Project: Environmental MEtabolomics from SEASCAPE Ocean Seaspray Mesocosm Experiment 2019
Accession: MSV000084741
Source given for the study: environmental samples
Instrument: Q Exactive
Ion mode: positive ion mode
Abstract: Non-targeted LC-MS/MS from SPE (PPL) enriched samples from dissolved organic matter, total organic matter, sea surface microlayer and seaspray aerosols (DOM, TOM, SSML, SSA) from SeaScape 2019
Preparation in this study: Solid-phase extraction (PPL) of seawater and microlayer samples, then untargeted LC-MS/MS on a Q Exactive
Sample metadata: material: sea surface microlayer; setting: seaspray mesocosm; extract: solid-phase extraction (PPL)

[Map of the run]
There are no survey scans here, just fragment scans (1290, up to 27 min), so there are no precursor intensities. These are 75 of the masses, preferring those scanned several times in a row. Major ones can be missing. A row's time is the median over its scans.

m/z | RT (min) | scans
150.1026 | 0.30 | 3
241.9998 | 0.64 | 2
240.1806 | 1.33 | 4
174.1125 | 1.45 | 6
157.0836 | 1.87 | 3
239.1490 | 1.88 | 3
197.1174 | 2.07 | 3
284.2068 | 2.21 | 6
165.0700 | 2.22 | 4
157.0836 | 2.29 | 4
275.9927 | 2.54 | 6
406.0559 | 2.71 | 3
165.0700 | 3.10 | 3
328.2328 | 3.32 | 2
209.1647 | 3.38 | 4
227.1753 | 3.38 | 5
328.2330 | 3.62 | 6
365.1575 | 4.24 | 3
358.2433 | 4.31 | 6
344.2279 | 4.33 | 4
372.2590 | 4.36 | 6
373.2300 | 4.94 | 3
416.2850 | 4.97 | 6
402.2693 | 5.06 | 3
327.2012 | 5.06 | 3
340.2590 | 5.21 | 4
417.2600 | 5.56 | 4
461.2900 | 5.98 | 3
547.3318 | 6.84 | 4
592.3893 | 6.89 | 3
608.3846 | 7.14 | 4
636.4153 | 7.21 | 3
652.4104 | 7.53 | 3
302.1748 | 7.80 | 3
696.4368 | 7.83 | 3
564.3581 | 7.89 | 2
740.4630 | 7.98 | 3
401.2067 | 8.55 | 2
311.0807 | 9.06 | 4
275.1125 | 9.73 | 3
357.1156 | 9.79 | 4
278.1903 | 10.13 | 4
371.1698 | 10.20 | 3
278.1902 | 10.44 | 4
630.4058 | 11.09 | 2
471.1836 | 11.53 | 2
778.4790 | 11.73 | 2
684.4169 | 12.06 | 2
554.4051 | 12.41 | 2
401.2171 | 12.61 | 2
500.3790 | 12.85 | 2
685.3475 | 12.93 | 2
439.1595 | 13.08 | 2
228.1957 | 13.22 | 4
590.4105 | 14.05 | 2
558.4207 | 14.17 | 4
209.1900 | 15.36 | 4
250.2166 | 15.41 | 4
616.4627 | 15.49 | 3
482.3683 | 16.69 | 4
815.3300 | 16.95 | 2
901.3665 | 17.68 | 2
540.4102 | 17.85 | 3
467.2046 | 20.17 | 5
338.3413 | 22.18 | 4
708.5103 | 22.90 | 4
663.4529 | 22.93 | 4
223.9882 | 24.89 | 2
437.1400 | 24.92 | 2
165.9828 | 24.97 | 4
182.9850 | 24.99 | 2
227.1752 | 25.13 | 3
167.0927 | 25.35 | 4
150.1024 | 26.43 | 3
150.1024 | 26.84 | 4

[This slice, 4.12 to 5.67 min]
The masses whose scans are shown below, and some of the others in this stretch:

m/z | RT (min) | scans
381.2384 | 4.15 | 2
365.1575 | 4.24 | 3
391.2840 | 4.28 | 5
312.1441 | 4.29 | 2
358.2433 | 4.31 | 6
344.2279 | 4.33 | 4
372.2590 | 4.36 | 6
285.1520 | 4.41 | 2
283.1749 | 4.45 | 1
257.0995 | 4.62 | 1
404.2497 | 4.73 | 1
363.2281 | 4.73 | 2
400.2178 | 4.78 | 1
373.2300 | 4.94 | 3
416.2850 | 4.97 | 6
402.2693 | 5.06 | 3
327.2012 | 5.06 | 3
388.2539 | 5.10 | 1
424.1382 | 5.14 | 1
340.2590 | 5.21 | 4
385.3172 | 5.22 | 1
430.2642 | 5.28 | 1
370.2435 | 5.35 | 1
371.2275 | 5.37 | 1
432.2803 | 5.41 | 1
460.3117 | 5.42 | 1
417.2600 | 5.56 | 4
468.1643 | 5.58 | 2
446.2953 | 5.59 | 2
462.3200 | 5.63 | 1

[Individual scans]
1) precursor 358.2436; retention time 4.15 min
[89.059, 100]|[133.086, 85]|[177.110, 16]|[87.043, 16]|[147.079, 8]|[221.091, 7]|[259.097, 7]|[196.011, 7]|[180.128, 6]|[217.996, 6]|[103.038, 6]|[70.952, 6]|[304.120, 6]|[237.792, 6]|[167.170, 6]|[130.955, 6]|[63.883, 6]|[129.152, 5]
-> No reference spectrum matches. No confident formula. Small ions: 133.086 C6H13O3+, 103.038 C4H7O3+, 89.059 C4H9O2+.

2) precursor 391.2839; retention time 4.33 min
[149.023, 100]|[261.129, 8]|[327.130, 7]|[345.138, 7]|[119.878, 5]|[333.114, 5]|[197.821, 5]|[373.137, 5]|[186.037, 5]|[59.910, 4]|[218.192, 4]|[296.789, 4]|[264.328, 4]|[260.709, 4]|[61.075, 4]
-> Ion C24H39O4+, likely [M+H]+ of C24H38O4; structure open. Confidence 0.86.
Peak assignments:
- 149.023 = C8H5O3+
Chance of each structure for C24H38O4 [M+H]+:
- Dioctyl Phthalate, CCCCCCCCOC(=O)c1ccccc1C(=O)OCCCCCCCC 5%
- Diisooctyl phthalate, CC(C)CCCCCOC(=O)c1ccccc1C(=O)OCCCCCC(C)C 5%
- Di-n-2-propylpentylphthalate, CCCC(CCC)COC(=O)c1ccccc1C(=O)OCC(CCC)CCC 4%
- not listed 86%

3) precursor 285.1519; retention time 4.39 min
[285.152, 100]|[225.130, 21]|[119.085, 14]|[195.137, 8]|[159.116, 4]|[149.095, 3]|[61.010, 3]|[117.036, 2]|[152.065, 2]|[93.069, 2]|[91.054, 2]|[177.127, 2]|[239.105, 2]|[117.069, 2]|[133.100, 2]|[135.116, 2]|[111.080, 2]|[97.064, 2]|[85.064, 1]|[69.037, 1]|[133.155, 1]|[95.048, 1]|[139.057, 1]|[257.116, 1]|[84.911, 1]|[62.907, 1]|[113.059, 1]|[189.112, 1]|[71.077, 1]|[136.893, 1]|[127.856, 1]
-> Best ion formula, uncertain: C15H25O3S+. This scan alone may not settle the call. Confidence 0.81.
Peak assignments:
- 61.010 = C2H5S+
- 85.064 = C5H9O+
- 91.054 = C7H7+
- 93.069 = C7H9+
- 97.064 = C6H9O+
- 111.080 = C7H11O+
- 113.059 = C6H9O2+
- 117.036 = C5H9OS+
- 117.069 = C9H9+
- 119.085 = C9H11+
- 133.100 = C10H13+
- 135.116 = C10H15+
- 139.057 = C8H11S+
- 149.095 = C10H13O+
- 152.065 = C9H12S+•
- 159.116 = C12H15+
- 177.127 = C12H17O+
- 195.137 = C12H19O2+ (loss of C3H6OS)
- 225.130 = C13H21OS+ (loss of C2H4O2)
- 285.152 = C15H25O3S+ (precursor)

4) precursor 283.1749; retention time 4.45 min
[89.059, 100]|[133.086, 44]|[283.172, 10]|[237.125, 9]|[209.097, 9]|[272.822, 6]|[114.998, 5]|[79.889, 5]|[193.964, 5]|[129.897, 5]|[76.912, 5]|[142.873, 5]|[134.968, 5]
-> Likely Hexaethylene glycol, OCCOCCOCCOCCOCCOCCO (C12H26O7, [M+H]+). Confidence 0.71. Likely class: Organooxygen compounds.
Peak assignments:
- 89.059 = C4H9O2+ (piece *CCOCCO)
- 133.086 = C6H13O3+ (piece *CCOCCOCCO)
- 283.172 = C12H27O7+ (precursor)
Chance of each structure for C12H26O7 [M+H]+:
- Hexaethylene glycol, OCCOCCOCCOCCOCCOCCO 71%
- COC(COCCOCCOCCOCCO)OC 4%
- not listed 25%

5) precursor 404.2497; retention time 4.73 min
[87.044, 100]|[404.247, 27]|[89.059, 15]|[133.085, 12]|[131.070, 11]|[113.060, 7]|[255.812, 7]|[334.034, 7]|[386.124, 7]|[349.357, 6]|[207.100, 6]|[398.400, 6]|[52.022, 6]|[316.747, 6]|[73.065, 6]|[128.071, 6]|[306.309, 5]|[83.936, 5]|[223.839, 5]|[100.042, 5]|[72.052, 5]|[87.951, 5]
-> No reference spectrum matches. No confident formula. Small ions: 133.085 C6H13O3+, 131.070 C6H11O3+, 113.060 C6H9O2+, 89.059 C4H9O2+, 87.044 C4H7O2+, 73.065 C4H9O+.

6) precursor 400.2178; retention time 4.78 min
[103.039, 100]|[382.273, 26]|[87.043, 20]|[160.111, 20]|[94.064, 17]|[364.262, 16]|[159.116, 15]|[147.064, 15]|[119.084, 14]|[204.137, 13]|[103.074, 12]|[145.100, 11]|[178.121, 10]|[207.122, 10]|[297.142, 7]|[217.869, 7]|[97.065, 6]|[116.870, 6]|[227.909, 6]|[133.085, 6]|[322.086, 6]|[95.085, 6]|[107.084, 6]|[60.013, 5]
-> Ion C16H34NO10+, likely [M+NH4]+ of C16H30O10; structure open. This scan alone may not settle the call. Confidence 0.77.
Peak assignments:
- 87.043 = C4H7O2+
- 95.085 = C7H11+
- 97.065 = C6H9O+
- 103.039 = C4H7O3+
- 103.074 = C5H11O2+
- 119.084 = C9H11+
- 133.085 = C6H13O3+
- 145.100 = C11H13+
- 147.064 = C6H11O4+
- 159.116 = C12H15+
- 160.111 = C11H14N+
- 207.122 = C9H19O5+

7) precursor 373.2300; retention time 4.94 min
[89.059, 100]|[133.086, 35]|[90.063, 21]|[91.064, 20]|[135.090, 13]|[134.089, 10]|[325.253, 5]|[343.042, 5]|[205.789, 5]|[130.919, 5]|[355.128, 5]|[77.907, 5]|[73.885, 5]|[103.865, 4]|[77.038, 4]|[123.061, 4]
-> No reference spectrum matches. No confident formula. Small ions: 133.086 C6H13O3+, 89.059 C4H9O2+.

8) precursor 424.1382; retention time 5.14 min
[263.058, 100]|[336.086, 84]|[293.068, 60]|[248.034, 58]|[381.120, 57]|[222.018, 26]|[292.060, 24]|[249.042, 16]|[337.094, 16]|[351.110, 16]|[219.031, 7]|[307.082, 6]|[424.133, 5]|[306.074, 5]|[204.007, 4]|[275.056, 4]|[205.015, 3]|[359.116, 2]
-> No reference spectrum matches. Candidate ion formulas, none certain: C15H26N3O9S+ 0.65. The first would be C15H25N3O9S as [M+H]+. Assuming C15H26N3O9S+: assigned product ions: 351.110 C14H23O8S+, 337.094 C13H21O8S+, 336.086 C11H18N3O7S+, 306.074 C10H16N3O6S+, 293.068 C11H17O7S+, 263.058 C10H15O6S+, 249.042 C9H13O6S+, 204.007 C5H6N3O4S+.

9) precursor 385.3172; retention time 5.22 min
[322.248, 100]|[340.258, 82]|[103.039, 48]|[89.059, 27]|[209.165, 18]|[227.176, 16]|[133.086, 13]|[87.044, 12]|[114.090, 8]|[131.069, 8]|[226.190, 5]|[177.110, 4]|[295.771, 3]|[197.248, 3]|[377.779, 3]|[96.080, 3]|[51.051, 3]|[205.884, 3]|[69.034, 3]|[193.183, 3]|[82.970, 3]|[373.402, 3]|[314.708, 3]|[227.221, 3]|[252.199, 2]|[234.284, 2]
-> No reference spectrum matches. No confident formula. Losses from the precursor: C2H7N to 340.258. Small ions: 133.086 C6H13O3+, 103.039 C4H7O3+, 89.059 C4H9O2+, 87.044 C4H7O2+.

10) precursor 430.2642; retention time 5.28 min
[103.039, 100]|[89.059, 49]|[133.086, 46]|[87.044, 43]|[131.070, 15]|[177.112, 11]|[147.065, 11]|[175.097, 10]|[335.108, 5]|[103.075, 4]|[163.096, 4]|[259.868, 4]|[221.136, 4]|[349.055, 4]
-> [M+NH4]+ of C18H36O10; best candidate, uncertain: CCOC(=O)COCCOCCOCCOCCOCCOCCOCCO. Confidence 0.70. Likely class: Carboxylic acids and derivatives.
Peak assignments:
- 87.044 = C4H7O2+
- 89.059 = C4H9O2+
- 103.039 = C4H7O3+
- 103.075 = C5H11O2+
- 131.070 = C6H11O3+
- 133.086 = C6H13O3+
- 147.065 = C6H11O4+
- 163.096 = C7H15O4+
- 175.097 = C8H15O4+
- 177.112 = C8H17O4+
Chance of each structure for C18H36O10 [M+NH4]+:
- CCOC(=O)COCCOCCOCCOCCOCCOCCOCCO 70%
- COC(=O)CCOCCOCCOCCOCCOCCOCCOCCO 5%
- not listed 25%

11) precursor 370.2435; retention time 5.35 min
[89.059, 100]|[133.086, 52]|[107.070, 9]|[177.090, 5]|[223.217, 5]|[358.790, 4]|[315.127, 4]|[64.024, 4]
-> Best ion formula, uncertain: C16H36NO8+. Confidence 0.85.
Peak assignments:
- 89.059 = C4H9O2+
- 107.070 = C4H11O3+
- 133.086 = C6H13O3+
- 177.090 = C11H13O2+

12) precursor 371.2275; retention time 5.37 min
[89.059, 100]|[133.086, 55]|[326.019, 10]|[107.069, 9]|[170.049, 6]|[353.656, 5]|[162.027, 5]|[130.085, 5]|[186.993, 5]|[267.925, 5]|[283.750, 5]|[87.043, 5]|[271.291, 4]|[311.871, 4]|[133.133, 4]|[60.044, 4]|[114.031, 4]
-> [M+H]+ of C16H34O9; best candidate, uncertain: Octaethylene glycol, OCCOCCOCCOCCOCCOCCOCCOCCO. Another ion of the same compound would help confirm this. Confidence 0.52.
Peak assignments:
- 87.043 = C4H7O2+
- 89.059 = C4H9O2+
- 107.069 = C4H11O3+
- 133.086 = C6H13O3+

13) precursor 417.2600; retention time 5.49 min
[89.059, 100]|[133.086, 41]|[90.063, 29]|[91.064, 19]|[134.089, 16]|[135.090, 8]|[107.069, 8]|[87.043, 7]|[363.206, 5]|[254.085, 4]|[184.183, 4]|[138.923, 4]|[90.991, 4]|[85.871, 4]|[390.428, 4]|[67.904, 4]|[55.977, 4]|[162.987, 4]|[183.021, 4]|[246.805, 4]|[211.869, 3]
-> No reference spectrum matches. No confident formula. Small ions: 133.086 C6H13O3+, 89.059 C4H9O2+, 87.043 C4H7O2+.

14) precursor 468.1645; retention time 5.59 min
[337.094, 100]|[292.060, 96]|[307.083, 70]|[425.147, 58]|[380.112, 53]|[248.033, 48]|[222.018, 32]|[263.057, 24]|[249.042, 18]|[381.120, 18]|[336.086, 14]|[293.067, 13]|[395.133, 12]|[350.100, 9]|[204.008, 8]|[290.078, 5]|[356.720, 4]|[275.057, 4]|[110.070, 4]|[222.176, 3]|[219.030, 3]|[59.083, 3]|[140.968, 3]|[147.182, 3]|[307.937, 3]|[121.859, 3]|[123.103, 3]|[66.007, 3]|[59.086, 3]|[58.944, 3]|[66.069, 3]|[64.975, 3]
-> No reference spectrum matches. Candidate ion formulas, none certain: C25H26NO8+ 0.67. Assuming C25H26NO8+: fragment formulas: 380.112 C21H18NO6+, 336.086 C19H14NO5+, 292.060 C17H10NO4+.

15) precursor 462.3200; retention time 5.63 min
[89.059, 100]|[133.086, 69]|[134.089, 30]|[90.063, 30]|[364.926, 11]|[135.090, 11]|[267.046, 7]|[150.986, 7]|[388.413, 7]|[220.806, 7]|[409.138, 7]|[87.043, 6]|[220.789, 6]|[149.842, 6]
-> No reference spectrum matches. No confident formula. Small ions: 133.086 C6H13O3+, 89.059 C4H9O2+.

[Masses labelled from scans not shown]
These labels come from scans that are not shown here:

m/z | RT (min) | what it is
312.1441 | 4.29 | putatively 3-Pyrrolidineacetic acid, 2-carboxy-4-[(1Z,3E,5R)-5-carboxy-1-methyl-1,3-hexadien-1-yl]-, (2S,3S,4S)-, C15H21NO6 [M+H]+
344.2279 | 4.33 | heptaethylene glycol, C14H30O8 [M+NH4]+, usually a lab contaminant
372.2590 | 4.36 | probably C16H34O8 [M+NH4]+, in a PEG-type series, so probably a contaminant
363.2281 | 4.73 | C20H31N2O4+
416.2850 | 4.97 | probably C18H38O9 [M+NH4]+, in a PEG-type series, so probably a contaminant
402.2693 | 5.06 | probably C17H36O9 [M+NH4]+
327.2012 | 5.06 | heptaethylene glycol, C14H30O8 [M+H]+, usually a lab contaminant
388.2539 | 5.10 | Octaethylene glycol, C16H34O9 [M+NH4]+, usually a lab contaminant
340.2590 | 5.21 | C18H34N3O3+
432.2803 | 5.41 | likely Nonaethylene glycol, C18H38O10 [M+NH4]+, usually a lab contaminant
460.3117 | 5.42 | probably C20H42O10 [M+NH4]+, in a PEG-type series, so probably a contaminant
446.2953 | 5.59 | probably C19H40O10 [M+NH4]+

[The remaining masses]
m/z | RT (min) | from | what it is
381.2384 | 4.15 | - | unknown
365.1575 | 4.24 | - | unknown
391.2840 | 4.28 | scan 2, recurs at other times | probably C24H38O4 [M+H]+ (perhaps background, or a peak's tail)
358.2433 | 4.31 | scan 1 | unknown
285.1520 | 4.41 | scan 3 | tentatively C15H25O3S+
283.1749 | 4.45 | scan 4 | likely Hexaethylene glycol, C12H26O7 [M+H]+, usually a lab contaminant
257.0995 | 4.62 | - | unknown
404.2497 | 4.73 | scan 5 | unknown
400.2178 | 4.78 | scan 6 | probably C16H30O10 [M+NH4]+
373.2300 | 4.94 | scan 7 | unknown
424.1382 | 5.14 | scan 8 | unknown
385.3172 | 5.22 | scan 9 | unknown
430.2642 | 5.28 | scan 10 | tentatively CCOC(=O)COCCOCCOCCOCCOCCOCCOCCO, C18H36O10 [M+NH4]+, usually a lab contaminant
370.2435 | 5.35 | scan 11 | tentatively C16H36NO8+
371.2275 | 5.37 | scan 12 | tentatively Octaethylene glycol, C16H34O9 [M+H]+, usually a lab contaminant
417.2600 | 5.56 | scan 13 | unknown
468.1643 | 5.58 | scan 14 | unknown
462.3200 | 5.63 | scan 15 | unknown